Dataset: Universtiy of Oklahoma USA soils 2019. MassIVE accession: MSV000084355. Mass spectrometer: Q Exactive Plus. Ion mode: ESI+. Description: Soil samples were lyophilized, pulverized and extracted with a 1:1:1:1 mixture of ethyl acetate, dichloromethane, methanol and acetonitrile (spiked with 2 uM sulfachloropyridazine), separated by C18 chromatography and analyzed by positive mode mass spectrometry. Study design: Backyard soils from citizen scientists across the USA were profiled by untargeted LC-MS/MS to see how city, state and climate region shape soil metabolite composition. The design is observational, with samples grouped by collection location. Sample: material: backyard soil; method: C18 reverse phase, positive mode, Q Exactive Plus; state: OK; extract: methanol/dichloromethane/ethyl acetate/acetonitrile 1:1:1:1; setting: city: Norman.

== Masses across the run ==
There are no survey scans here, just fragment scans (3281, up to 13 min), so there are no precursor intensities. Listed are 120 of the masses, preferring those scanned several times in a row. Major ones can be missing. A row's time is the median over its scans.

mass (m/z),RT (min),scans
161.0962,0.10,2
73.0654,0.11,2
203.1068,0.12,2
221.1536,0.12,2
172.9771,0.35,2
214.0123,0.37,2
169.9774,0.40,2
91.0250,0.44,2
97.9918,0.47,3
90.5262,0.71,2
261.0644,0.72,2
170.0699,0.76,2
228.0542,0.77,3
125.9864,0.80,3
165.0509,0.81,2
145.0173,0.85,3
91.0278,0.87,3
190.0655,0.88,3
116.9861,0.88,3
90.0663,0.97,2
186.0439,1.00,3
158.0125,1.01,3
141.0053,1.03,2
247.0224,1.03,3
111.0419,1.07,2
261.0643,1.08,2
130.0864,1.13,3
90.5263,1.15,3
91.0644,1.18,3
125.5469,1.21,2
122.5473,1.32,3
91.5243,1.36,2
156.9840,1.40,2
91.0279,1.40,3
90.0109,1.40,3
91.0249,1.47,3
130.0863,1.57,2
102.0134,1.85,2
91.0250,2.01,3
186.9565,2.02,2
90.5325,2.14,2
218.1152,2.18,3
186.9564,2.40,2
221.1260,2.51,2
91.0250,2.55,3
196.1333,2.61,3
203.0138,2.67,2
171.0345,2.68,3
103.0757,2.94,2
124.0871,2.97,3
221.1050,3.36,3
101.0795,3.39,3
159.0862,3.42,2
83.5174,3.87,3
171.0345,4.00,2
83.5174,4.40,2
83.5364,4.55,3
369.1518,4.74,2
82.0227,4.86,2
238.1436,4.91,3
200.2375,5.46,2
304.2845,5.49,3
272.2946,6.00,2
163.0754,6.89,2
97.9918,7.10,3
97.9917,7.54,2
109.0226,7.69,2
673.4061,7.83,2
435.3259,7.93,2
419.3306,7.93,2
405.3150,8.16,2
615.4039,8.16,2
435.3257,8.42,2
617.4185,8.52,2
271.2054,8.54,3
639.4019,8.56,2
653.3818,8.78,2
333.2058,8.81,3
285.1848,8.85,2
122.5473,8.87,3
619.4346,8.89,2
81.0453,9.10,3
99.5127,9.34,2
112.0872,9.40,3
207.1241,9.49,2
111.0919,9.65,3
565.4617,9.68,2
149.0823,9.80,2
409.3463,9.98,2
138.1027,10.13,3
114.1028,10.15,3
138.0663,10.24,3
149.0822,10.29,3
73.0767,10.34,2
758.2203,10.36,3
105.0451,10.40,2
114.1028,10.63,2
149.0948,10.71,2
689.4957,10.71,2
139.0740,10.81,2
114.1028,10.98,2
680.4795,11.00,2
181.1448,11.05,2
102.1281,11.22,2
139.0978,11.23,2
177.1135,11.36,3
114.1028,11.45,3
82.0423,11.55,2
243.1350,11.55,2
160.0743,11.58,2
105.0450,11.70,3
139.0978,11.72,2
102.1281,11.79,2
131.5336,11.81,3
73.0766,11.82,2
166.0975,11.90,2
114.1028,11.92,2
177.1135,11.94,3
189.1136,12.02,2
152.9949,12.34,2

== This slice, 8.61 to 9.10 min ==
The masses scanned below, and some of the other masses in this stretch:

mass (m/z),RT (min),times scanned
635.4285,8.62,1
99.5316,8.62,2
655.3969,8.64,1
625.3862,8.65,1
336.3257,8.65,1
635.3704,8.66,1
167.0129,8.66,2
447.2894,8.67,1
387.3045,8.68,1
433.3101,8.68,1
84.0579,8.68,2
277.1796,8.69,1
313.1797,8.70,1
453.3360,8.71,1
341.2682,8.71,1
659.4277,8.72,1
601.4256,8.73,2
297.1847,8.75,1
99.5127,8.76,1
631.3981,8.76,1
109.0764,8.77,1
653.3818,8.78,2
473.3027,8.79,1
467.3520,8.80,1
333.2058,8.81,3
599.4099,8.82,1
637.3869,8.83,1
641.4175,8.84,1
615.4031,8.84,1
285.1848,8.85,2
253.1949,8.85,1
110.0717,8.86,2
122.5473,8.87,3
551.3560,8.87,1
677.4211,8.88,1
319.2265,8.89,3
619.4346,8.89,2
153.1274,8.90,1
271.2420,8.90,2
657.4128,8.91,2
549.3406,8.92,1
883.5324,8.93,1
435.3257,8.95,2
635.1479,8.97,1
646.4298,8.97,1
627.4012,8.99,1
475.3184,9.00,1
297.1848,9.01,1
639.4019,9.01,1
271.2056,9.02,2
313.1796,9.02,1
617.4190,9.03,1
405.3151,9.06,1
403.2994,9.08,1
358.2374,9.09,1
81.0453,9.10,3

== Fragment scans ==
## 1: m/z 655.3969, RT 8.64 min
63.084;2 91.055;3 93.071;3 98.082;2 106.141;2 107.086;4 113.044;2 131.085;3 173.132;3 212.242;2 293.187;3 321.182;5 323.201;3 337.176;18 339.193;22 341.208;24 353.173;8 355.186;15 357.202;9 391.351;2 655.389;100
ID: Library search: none. No confident formula. Low-mass fragments fit 131.085 C10H11+, 107.086 C8H11+, 93.071 C7H9+, 91.055 C7H7+.

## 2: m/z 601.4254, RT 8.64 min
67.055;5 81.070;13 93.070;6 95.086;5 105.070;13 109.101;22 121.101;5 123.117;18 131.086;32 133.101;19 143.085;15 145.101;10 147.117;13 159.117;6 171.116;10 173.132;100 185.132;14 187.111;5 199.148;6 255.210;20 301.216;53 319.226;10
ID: Ion formula C40H57O4+; adduct and structure open.
Fragment ions:
m/z 319.226 C20H31O3+
m/z 301.216 C20H29O2+
m/z 255.210 C19H27+
m/z 199.148 C15H19+
m/z 187.111 C13H15O+
m/z 185.132 C14H17+
m/z 173.132 C13H17+
m/z 171.116 C13H15+
m/z 159.117 C12H15+
m/z 147.117 C11H15+
m/z 145.101 C11H13+
m/z 143.085 C11H11+
m/z 133.101 C10H13+
m/z 131.086 C10H11+
m/z 123.117 C9H15+
m/z 121.101 C9H13+
m/z 109.101 C8H13+
m/z 105.070 C8H9+
m/z 95.086 C7H11+
m/z 93.070 C7H9+
m/z 81.070 C6H9+
m/z 67.055 C5H7+

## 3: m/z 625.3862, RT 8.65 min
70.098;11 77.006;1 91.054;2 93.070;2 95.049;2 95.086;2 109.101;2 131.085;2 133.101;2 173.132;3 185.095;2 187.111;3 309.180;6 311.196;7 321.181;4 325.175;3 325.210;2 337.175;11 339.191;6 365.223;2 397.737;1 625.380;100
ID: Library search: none. No confident formula. Low-mass fragments fit 133.101 C10H13+, 131.085 C10H11+, 109.101 C8H13+, 95.086 C7H11+, 95.049 C6H7O+, 93.070 C7H9+, 91.054 C7H7+.

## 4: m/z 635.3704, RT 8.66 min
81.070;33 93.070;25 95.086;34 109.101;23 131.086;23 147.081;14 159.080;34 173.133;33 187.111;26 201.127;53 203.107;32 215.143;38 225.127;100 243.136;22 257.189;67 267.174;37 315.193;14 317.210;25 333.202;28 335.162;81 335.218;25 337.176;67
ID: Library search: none. No confident formula. Low-mass fragments fit 173.133 C13H17+, 131.086 C10H11+, 109.101 C8H13+, 95.086 C7H11+, 93.070 C7H9+, 81.070 C6H9+.

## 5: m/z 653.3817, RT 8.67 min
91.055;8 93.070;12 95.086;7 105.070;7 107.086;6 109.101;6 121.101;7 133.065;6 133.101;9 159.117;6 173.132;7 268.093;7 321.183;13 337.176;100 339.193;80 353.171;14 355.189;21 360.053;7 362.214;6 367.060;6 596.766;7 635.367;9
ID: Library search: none. No confident formula. Low-mass fragments fit 173.132 C13H17+, 159.117 C12H15+, 133.101 C10H13+, 121.101 C9H13+, 109.101 C8H13+, 107.086 C8H11+, 105.070 C8H9+, 95.086 C7H11+, 93.070 C7H9+, 91.055 C7H7+.

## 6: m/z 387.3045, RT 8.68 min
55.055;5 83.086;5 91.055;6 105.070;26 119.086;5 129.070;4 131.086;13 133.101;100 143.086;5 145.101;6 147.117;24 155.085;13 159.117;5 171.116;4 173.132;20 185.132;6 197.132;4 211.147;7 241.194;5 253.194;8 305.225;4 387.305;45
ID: Tentative composition C29H39+.
Fragment ions:
m/z 387.305 C29H39+ (precursor)
m/z 253.194 C19H25+
m/z 241.194 C18H25+
m/z 197.132 C15H17+
m/z 185.132 C14H17+
m/z 173.132 C13H17+
m/z 159.117 C12H15+
m/z 155.085 C12H11+
m/z 147.117 C11H15+
m/z 145.101 C11H13+
m/z 143.086 C11H11+
m/z 133.101 C10H13+
m/z 131.086 C10H11+
m/z 129.070 C10H9+
m/z 119.086 C9H11+
m/z 105.070 C8H9+
m/z 91.055 C7H7+
m/z 83.086 C6H11+
m/z 55.055 C4H7+

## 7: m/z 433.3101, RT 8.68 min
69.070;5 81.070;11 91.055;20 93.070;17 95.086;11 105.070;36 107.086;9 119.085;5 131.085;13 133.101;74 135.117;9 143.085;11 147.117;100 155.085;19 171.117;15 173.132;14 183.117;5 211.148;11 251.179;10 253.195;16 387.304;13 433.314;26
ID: Ion formula C30H41O2+; adduct and structure open.
Fragment ions:
m/z 433.314 C30H41O2+ (precursor)
m/z 387.304 C29H39+
m/z 253.195 C19H25+
m/z 251.179 C19H23+
m/z 211.148 C16H19+
m/z 183.117 C14H15+
m/z 173.132 C13H17+
m/z 171.117 C13H15+
m/z 155.085 C12H11+
m/z 147.117 C11H15+
m/z 143.085 C11H11+
m/z 135.117 C10H15+
m/z 133.101 C10H13+
m/z 131.085 C10H11+
m/z 119.085 C9H11+
m/z 107.086 C8H11+
m/z 105.070 C8H9+
m/z 95.086 C7H11+
m/z 93.070 C7H9+
m/z 91.055 C7H7+
m/z 81.070 C6H9+
m/z 69.070 C5H9+

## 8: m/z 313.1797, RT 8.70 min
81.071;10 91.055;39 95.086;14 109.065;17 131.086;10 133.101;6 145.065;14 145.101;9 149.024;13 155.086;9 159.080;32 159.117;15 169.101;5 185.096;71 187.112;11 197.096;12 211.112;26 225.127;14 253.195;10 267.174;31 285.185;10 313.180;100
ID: Ion C20H25O3+, likely [M+H]+ of C20H24O3; structure open.
Fragment ions:
m/z 313.180 C20H25O3+ (precursor)
m/z 285.185 C19H25O2+
m/z 267.174 C19H23O+
m/z 225.127 C16H17O+
m/z 211.112 C15H15O+
m/z 197.096 C14H13O+
m/z 187.112 C13H15O+
m/z 185.096 C13H13O+
m/z 169.101 C13H13+
m/z 159.117 C12H15+
m/z 159.080 C11H11O+
m/z 155.086 C12H11+
m/z 149.024 C8H5O3+
m/z 145.101 C11H13+
m/z 145.065 C10H9O+
m/z 133.101 C10H13+
m/z 131.086 C10H11+
m/z 109.065 C7H9O+
m/z 95.086 C7H11+
m/z 91.055 C7H7+
m/z 81.071 C6H9+

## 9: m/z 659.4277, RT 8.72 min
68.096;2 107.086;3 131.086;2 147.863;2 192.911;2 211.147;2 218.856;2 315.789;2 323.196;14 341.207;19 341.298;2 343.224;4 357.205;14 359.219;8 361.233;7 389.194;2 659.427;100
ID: Tentative composition C40H60NaO6+.

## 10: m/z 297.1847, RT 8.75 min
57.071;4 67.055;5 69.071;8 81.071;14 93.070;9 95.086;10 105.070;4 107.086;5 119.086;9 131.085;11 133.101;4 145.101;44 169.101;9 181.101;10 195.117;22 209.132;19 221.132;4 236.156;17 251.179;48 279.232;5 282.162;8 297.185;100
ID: Ion formula C20H25O2+; adduct and structure open. Likely class: Prenol lipids.
Fragment ions:
m/z 297.185 C20H25O2+ (precursor)
m/z 282.162 C19H22O2+•
m/z 251.179 C19H23+
m/z 236.156 C18H20+•
m/z 221.132 C17H17+
m/z 209.132 C16H17+
m/z 195.117 C15H15+
m/z 181.101 C14H13+
m/z 169.101 C13H13+
m/z 145.101 C11H13+
m/z 133.101 C10H13+
m/z 131.085 C10H11+
m/z 119.086 C9H11+
m/z 107.086 C8H11+
m/z 105.070 C8H9+
m/z 95.086 C7H11+
m/z 93.070 C7H9+
m/z 81.071 C6H9+
m/z 69.071 C5H9+
m/z 67.055 C5H7+
m/z 57.071 C4H9+

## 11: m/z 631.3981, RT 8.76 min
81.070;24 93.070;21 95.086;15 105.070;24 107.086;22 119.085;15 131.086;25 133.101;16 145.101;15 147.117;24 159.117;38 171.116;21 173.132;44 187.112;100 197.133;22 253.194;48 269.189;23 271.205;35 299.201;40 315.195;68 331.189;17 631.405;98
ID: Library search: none. Candidate ion formulas, none certain: C40H55O6+ 0.51; C33H60O9P+ 0.15. Top candidate: [M+H]+ of C40H54O6. Assuming C40H55O6+: fragments: 315.195 C20H27O3+, 299.201 C20H27O2+, 271.205 C19H27O+, 269.189 C19H25O+, 253.194 C19H25+, 197.133 C15H17+, 187.112 C13H15O+, 173.132 C13H17+, 171.116 C13H15+, 159.117 C12H15+, 147.117 C11H15+, 145.101 C11H13+, 133.101 C10H13+, 131.086 C10H11+, 119.085 C9H11+, 107.086 C8H11+, 105.070 C8H9+, 95.086 C7H11+, 93.070 C7H9+, 81.070 C6H9+.

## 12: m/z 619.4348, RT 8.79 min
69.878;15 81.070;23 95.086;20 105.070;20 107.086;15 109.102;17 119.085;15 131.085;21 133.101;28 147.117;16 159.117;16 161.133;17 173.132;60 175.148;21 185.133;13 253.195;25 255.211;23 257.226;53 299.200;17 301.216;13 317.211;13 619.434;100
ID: Tentative composition C40H59O5+.
Fragment ions:
m/z 619.434 C40H59O5+ (precursor)
m/z 317.211 C20H29O3+
m/z 301.216 C20H29O2+
m/z 299.200 C20H27O2+
m/z 257.226 C19H29+
m/z 255.211 C19H27+
m/z 253.195 C19H25+
m/z 185.133 C14H17+
m/z 175.148 C13H19+
m/z 173.132 C13H17+
m/z 161.133 C12H17+
m/z 159.117 C12H15+
m/z 147.117 C11H15+
m/z 133.101 C10H13+
m/z 131.085 C10H11+
m/z 119.085 C9H11+
m/z 109.102 C8H13+
m/z 107.086 C8H11+
m/z 105.070 C8H9+
m/z 95.086 C7H11+
m/z 81.070 C6H9+

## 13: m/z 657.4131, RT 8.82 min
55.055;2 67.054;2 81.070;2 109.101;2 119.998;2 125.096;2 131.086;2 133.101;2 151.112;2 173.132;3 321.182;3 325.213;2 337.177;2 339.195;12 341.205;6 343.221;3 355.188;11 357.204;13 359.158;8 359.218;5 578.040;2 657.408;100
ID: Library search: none. No confident formula. Low-mass fragments fit 173.132 C13H17+, 133.101 C10H13+, 131.086 C10H11+, 109.101 C8H13+, 81.070 C6H9+, 67.054 C5H7+, 55.055 C4H7+.

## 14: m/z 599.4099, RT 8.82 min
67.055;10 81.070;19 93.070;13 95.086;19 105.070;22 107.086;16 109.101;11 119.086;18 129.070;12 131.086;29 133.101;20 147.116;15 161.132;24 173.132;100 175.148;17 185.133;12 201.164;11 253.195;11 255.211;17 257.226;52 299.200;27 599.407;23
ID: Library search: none. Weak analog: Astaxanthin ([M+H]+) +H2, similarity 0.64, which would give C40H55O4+. Candidate ion formulas, none certain: C40H55O4+ 0.79. Top candidate: [M+H]+ of C40H54O4. Assuming C40H55O4+: assigned product ions: 299.200 C20H27O2+, 257.226 C19H29+, 255.211 C19H27+, 253.195 C19H25+, 201.164 C15H21+, 185.133 C14H17+, 175.148 C13H19+, 173.132 C13H17+, 161.132 C12H17+, 147.116 C11H15+, 133.101 C10H13+, 131.086 C10H11+, 129.070 C10H9+, 119.086 C9H11+, 109.101 C8H13+, 107.086 C8H11+, 105.070 C8H9+, 95.086 C7H11+, 93.070 C7H9+, 81.070 C6H9+, 67.055 C5H7+.

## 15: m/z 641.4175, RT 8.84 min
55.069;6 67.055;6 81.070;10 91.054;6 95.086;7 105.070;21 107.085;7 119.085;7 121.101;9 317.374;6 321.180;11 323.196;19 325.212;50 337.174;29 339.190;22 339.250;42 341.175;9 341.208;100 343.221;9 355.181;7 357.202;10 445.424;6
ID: Tentative composition C40H58NaO5+. This ion alone may not settle the call.
Fragment ions:
m/z 341.208 C20H30NaO3+
m/z 341.175 C21H25O4+
m/z 339.250 C18H36NaO4+
m/z 121.101 C9H13+
m/z 119.085 C9H11+
m/z 107.085 C8H11+
m/z 105.070 C8H9+
m/z 95.086 C7H11+
m/z 91.054 C7H7+
m/z 81.070 C6H9+
m/z 67.055 C5H7+

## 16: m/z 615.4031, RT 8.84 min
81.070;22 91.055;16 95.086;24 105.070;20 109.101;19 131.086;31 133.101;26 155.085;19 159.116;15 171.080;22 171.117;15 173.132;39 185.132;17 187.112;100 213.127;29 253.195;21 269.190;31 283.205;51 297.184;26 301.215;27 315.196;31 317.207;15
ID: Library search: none. No confident formula. Low-mass fragments fit 173.132 C13H17+, 171.117 C13H15+, 155.085 C12H11+, 133.101 C10H13+, 131.086 C10H11+, 109.101 C8H13+, 105.070 C8H9+, 95.086 C7H11+, 91.055 C7H7+, 81.070 C6H9+. Possible markers: 91.055 (benzyl or tropylium).

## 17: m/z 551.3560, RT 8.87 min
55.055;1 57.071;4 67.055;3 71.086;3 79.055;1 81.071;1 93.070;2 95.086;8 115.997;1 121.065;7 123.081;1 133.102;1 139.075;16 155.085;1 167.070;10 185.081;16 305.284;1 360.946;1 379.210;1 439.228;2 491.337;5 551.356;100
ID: Ion C29H52NaO8+, likely [M+Na]+ of C29H52O8; structure open.
Fragment ions:
m/z 551.356 C29H52NaO8+ (precursor)
m/z 379.210 C19H32NaO6+
m/z 185.081 C9H13O4+
m/z 167.070 C9H11O3+
m/z 139.075 C8H11O2+
m/z 133.102 C10H13+
m/z 123.081 C8H11O+
m/z 121.065 C8H9O+
m/z 95.086 C7H11+
m/z 93.070 C7H9+
m/z 81.071 C6H9+
m/z 79.055 C6H7+
m/z 71.086 C5H11+
m/z 67.055 C5H7+
m/z 57.071 C4H9+

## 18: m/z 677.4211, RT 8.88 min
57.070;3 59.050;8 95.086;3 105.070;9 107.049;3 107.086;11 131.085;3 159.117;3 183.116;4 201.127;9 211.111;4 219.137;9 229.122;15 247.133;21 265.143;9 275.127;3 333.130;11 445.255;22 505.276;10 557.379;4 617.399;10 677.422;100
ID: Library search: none. No confident formula. Neutral losses: C2H4O2 to 617.399. Low-mass fragments fit 159.117 C12H15+, 131.085 C10H11+, 107.086 C8H11+, 105.070 C8H9+, 95.086 C7H11+, 59.050 C3H7O+, 57.070 C4H9+.

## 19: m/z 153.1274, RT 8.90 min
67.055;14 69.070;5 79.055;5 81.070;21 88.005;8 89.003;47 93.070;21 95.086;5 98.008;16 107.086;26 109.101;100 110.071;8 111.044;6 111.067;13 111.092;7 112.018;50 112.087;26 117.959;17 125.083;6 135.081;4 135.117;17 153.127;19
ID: Ion formula C10H17O+; adduct and structure open.
Fragment ions:
m/z 153.127 C10H17O+ (precursor)
m/z 135.117 C10H15+
m/z 109.101 C8H13+
m/z 107.086 C8H11+
m/z 95.086 C7H11+
m/z 93.070 C7H9+
m/z 81.070 C6H9+
m/z 79.055 C6H7+
m/z 69.070 C5H9+
m/z 67.055 C5H7+
Candidates for C10H16O [M+H]+, with the chance of each:
Fenchone, CC12CCC(C1)C(C)(C)C2=O (0.13)
none of these (0.87)

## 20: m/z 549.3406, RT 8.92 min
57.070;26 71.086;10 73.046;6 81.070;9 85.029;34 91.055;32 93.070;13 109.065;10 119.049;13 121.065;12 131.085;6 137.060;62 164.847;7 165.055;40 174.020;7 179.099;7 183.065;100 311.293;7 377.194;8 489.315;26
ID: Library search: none. No confident formula. Low-mass fragments fit 131.085 C10H11+, 121.065 C8H9O+, 109.065 C7H9O+, 93.070 C7H9+, 91.055 C7H7+, 85.029 C4H5O2+, 81.070 C6H9+, 71.086 C5H11+, 57.070 C4H9+. Possible markers: 91.055 (benzyl or tropylium).

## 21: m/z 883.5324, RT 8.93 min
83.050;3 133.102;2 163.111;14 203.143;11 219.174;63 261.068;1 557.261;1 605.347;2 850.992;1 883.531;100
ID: Tentative composition C52H76NaO10+. This ion alone may not settle the call.
Fragment ions:
m/z 883.531 C52H76NaO10+ (precursor)
m/z 219.174 C15H23O+
m/z 203.143 C14H19O+
m/z 163.111 C11H15O+
m/z 83.050 C5H7O+

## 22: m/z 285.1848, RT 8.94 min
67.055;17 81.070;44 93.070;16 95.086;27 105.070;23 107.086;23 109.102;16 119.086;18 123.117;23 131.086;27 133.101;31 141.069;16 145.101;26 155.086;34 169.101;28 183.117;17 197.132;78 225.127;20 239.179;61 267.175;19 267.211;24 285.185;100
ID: Ion formula C19H25O2+; adduct and structure open. Possibly formed in the source.
Fragment ions:
m/z 285.185 C19H25O2+ (precursor)
m/z 267.175 C19H23O+
m/z 239.179 C18H23+
m/z 225.127 C16H17O+
m/z 197.132 C15H17+
m/z 183.117 C14H15+
m/z 169.101 C13H13+
m/z 155.086 C12H11+
m/z 145.101 C11H13+
m/z 141.069 C11H9+
m/z 133.101 C10H13+
m/z 131.086 C10H11+
m/z 123.117 C9H15+
m/z 119.086 C9H11+
m/z 109.102 C8H13+
m/z 107.086 C8H11+
m/z 105.070 C8H9+
m/z 95.086 C7H11+
m/z 93.070 C7H9+
m/z 81.070 C6H9+
m/z 67.055 C5H7+

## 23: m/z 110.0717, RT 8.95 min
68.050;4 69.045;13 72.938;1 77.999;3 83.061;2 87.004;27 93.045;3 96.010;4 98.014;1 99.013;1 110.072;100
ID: Tentative composition C5H8N3+.

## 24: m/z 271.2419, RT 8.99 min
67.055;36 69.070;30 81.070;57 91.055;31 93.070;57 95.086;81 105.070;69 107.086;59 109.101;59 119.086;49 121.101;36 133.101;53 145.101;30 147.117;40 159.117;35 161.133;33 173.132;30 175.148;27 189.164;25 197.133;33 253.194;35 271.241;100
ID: Ion formula C20H31+; adduct and structure open.
Fragment ions:
m/z 271.241 C20H31+ (precursor)
m/z 189.164 C14H21+
m/z 175.148 C13H19+
m/z 173.132 C13H17+
m/z 161.133 C12H17+
m/z 159.117 C12H15+
m/z 147.117 C11H15+
m/z 145.101 C11H13+
m/z 133.101 C10H13+
m/z 121.101 C9H13+
m/z 119.086 C9H11+
m/z 109.101 C8H13+
m/z 107.086 C8H11+
m/z 105.070 C8H9+
m/z 95.086 C7H11+
m/z 93.070 C7H9+
m/z 91.055 C7H7+
m/z 81.070 C6H9+
m/z 69.070 C5H9+
m/z 67.055 C5H7+

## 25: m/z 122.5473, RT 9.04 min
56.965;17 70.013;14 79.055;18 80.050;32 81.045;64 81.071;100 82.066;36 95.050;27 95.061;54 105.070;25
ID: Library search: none. No confident formula.

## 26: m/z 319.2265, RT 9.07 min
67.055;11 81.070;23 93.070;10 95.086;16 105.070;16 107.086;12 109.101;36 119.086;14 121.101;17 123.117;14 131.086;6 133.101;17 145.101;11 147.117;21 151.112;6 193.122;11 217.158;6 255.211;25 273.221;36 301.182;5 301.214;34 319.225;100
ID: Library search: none. No confident formula. Neutral losses: CH2O2 to 273.221, CH2O2 + H2O to 255.211. Low-mass fragments fit 147.117 C11H15+, 145.101 C11H13+, 133.101 C10H13+, 131.086 C10H11+, 123.117 C9H15+, 121.101 C9H13+, 119.086 C9H11+, 109.101 C8H13+, 107.086 C8H11+, 105.070 C8H9+, 95.086 C7H11+, 93.070 C7H9+, 81.070 C6H9+, 67.055 C5H7+.

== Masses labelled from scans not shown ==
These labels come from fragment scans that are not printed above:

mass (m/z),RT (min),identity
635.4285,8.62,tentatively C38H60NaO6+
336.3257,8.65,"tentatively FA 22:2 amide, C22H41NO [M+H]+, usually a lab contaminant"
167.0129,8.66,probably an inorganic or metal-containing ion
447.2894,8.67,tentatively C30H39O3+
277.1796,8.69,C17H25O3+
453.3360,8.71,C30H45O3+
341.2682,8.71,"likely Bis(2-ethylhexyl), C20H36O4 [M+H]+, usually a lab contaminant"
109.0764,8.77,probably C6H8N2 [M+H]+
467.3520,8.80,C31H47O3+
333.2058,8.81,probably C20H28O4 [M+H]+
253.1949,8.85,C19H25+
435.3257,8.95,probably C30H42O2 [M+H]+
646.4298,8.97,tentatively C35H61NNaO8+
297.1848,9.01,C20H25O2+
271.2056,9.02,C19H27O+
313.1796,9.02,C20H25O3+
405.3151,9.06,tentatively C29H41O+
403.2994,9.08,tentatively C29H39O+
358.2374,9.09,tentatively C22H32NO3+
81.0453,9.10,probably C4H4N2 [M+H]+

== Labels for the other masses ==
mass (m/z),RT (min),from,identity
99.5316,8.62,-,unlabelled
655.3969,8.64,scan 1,unlabelled
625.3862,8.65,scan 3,unlabelled
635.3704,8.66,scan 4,unlabelled
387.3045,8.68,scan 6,tentatively C29H39+
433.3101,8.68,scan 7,C30H41O2+
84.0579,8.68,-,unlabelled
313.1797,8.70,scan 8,probably C20H24O3 [M+H]+
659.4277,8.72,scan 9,tentatively C40H60NaO6+
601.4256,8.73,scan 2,C40H57O4+
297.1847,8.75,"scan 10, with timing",probably [M+H-2H2O]+ of the molecule that gives 333.2058 (C20H28O4)
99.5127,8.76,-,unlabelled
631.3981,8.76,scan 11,unlabelled
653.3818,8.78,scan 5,unlabelled
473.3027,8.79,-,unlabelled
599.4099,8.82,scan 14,unlabelled
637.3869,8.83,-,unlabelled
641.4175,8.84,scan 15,tentatively C40H58NaO5+
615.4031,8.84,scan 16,unlabelled
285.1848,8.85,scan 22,C19H25O2+
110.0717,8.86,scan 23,tentatively C5H8N3+
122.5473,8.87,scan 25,unlabelled
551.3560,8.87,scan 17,probably C29H52O8 [M+Na]+
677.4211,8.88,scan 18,unlabelled
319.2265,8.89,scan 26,unlabelled
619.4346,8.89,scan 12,tentatively C40H59O5+
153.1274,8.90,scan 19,C10H17O+
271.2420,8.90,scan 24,C20H31+
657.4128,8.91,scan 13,unlabelled
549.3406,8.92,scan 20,unlabelled
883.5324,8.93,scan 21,tentatively C52H76NaO10+
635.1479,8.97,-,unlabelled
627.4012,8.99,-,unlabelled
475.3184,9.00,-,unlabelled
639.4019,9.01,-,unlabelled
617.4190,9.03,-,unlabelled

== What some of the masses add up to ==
- At 8.81 min, 2 masses probably come from one molecule, C20H28O4: 333.2058 [M+H]+ and 297.1847 [M+H-2H2O]+.